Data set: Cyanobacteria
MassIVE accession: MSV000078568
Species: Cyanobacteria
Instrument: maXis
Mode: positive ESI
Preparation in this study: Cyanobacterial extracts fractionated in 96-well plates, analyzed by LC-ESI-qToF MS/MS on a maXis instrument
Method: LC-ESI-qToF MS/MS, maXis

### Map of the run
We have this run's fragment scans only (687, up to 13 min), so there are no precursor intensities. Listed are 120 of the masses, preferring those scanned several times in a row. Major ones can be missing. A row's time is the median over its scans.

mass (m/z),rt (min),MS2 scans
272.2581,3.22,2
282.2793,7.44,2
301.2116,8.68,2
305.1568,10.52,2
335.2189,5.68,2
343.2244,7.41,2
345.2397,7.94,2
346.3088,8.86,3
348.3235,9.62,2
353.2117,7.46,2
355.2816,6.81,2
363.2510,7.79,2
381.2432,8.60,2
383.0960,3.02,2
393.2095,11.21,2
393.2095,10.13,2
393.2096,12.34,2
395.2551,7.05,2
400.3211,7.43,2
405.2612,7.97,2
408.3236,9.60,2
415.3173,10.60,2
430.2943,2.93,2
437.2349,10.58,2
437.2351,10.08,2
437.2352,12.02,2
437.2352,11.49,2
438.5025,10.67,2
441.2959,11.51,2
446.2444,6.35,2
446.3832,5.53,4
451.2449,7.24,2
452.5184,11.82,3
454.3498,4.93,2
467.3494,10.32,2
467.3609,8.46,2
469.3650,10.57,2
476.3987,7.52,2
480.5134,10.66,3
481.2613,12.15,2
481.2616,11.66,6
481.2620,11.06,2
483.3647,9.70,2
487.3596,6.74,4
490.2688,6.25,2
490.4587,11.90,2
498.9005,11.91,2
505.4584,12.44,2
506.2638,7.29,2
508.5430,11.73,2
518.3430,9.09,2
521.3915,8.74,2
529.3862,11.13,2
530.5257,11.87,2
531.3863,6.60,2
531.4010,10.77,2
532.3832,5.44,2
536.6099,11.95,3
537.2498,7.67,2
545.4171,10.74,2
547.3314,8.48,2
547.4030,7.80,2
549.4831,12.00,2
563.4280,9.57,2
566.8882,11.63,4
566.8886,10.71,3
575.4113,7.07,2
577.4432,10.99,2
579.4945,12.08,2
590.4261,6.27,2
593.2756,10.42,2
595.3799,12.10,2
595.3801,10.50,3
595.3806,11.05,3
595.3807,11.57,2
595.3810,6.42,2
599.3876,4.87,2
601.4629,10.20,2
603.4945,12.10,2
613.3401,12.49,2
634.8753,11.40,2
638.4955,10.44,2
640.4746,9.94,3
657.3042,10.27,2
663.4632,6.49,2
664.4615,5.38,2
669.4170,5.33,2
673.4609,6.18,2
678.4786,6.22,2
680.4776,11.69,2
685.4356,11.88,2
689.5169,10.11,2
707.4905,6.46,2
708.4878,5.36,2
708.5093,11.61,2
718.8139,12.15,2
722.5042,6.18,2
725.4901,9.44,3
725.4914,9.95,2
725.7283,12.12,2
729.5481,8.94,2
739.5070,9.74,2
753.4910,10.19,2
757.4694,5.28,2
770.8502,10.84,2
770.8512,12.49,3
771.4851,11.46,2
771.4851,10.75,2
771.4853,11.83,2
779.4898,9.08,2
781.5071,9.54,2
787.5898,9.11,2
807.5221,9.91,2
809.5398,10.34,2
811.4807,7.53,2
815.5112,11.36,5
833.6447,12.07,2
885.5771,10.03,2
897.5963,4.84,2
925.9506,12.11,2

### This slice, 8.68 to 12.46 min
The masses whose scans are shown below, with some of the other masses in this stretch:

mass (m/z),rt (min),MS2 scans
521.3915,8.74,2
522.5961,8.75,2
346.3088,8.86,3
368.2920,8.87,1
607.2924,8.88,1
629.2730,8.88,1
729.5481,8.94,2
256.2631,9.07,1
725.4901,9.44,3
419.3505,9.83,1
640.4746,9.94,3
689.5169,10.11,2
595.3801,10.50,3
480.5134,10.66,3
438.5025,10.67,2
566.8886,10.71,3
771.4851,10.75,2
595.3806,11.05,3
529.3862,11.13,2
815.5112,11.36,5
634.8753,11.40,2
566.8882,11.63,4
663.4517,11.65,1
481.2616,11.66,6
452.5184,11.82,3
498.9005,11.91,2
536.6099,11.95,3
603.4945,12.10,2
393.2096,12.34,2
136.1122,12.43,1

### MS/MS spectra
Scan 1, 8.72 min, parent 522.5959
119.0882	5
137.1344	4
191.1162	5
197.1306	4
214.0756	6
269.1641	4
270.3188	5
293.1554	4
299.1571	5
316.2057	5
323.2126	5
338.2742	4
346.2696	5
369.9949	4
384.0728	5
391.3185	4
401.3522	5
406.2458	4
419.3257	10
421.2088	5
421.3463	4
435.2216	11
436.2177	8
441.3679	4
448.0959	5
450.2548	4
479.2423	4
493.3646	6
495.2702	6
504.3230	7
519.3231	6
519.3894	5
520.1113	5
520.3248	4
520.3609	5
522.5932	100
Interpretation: Tentative composition C36H76N+. A better scan would help confirm this.

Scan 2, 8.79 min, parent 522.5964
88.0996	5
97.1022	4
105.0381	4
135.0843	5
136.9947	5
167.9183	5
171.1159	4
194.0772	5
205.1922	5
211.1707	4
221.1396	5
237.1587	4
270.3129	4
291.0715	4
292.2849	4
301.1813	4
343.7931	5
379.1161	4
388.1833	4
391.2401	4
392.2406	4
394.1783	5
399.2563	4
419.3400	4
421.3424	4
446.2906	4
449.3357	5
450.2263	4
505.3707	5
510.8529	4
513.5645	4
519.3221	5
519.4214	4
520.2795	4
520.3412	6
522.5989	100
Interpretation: Tentative composition C36H76N+. A better scan would help confirm this.

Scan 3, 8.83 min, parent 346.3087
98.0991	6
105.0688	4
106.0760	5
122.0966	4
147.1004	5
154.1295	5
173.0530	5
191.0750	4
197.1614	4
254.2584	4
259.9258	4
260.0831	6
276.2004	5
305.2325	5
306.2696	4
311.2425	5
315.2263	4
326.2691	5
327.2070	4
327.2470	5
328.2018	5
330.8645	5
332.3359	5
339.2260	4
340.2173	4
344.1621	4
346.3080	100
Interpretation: Tentative composition C23H40NO+. A better scan would help confirm this.

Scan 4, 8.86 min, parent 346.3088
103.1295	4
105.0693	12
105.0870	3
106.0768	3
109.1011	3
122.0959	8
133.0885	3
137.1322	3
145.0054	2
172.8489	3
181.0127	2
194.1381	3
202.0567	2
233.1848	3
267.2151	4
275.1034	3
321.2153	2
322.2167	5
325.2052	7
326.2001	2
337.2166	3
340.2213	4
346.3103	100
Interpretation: Tentative composition C23H40NO+. A better scan would help confirm this.

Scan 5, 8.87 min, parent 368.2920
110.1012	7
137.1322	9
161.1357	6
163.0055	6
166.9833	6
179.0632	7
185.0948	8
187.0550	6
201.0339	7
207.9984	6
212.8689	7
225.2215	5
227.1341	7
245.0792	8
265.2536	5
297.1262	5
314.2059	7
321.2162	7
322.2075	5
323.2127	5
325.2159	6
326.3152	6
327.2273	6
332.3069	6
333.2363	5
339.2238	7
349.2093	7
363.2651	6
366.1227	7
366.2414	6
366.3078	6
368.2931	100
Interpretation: Tentative composition C23H39NNaO+. This ion alone may not settle the call.

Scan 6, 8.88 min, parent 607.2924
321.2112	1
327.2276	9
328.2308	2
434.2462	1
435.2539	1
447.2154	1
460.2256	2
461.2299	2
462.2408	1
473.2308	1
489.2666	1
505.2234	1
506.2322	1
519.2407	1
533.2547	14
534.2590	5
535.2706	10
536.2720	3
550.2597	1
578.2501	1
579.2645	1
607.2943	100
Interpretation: Tentative composition C36H39N4O5+. This ion alone may not settle the call.
Fragment ions:
- 505.2234: C31H29N4O3+
- 506.2322: C33H32NO4+
- 519.2407: C32H31N4O3+
- 533.2547: C33H33N4O3+
- 535.2706: C33H35N4O3+
- 550.2597: C35H36NO5+
- 579.2645: C34H35N4O5+
- 607.2943: C36H39N4O5+ precursor

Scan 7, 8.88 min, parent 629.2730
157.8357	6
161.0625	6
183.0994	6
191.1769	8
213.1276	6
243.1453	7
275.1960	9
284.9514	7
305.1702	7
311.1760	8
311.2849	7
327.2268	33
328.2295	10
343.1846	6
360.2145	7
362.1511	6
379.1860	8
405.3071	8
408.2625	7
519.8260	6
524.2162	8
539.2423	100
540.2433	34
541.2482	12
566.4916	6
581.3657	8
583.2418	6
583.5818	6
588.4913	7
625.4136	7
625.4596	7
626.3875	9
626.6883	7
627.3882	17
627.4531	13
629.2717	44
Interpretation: Tentative composition C36H38N4NaO5+. A better scan would help confirm this.
Fragment ions:
- 213.1276: C15H17O+
- 343.1846: C19H28NaO4+
- 629.2717: C36H38N4NaO5+ precursor

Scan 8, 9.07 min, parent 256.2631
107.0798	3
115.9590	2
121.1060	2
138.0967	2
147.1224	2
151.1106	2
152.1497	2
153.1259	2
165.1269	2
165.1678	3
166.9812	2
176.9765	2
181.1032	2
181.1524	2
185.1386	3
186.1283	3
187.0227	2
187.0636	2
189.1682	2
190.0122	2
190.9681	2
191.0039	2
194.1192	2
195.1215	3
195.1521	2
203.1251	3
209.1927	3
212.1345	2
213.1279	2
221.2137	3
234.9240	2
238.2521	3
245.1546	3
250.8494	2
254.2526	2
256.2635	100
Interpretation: Tentative composition C16H34NO+. A better scan would help confirm this.

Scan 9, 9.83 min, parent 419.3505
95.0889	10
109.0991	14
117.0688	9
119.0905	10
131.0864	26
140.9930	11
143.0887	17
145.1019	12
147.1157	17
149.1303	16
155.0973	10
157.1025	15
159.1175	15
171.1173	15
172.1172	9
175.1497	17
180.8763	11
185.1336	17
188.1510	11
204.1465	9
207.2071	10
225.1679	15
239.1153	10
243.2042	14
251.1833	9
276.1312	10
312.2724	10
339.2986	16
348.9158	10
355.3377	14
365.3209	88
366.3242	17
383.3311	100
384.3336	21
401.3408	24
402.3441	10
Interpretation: Composition C27H47O3+; not identified further.
Fragment ions:
- 117.0688: C9H9+
- 131.0864: C10H11+
- 145.1019: C11H13+
- 147.1157: C11H15+
- 157.1025: C12H13+
- 159.1175: C12H15+
- 171.1173: C13H15+
- 175.1497: C13H19+
- 185.1336: C14H17+
- 355.3377: C26H43+
- 365.3209: C27H41+
- 383.3311: C27H43O+
- 401.3408: C27H45O2+

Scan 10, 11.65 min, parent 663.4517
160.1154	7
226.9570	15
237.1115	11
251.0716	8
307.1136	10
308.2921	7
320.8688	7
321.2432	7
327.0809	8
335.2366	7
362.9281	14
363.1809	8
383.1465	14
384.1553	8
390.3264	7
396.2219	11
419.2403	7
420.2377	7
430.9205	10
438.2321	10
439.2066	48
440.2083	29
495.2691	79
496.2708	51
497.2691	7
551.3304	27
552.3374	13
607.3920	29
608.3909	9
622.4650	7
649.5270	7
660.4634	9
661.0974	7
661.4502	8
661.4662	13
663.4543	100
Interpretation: Composition C42H64O4P+; not identified further.
Fragment ions:
- 307.1136: C23H15O+
- 439.2066: C26H32O4P+
- 495.2691: C30H40O4P+
- 551.3304: C34H48O4P+
- 607.3920: C38H56O4P+
- 663.4543: C42H64O4P+ precursor
Candidates for C42H63O4P [M+H]+, with the chance of each:
- 0.31 Tris(2,4-di-tert-butylphenyl)phosphate, CC(C)(C)c1ccc(OP(=O)(Oc2ccc(C(C)(C)C)cc2C(C)(C)C)Oc2ccc(C(C)(C)C)cc2C(C)(C)C)c(C(C)(C)C)c1
- 0.69 not listed

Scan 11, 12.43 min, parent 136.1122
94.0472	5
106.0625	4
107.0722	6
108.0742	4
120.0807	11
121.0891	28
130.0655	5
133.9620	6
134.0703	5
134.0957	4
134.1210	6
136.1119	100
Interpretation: Composition C9H14N+; not identified further.
Fragment ions:
- 120.0807: C8H10N+
- 136.1119: C9H14N+ precursor

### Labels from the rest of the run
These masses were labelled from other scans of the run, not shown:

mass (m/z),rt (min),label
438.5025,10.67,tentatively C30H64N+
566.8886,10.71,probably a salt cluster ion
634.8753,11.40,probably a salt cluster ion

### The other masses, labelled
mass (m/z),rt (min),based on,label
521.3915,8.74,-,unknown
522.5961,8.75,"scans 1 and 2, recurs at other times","tentatively C36H76N+ (perhaps background, or a peak's tail)"
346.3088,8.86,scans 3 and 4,tentatively C23H40NO+
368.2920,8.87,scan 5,tentatively C23H39NNaO+
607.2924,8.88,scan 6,tentatively C36H39N4O5+
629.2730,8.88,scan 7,tentatively C36H38N4NaO5+
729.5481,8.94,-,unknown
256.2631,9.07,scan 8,tentatively C16H34NO+
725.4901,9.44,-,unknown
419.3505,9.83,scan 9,C27H47O3+
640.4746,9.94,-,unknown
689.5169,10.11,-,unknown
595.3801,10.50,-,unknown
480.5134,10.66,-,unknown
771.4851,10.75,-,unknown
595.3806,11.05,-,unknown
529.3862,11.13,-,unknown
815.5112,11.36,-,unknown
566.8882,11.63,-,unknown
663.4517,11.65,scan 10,C42H64O4P+
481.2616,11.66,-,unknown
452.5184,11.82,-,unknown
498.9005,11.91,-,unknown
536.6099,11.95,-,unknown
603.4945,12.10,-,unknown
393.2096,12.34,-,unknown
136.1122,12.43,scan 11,C9H14N+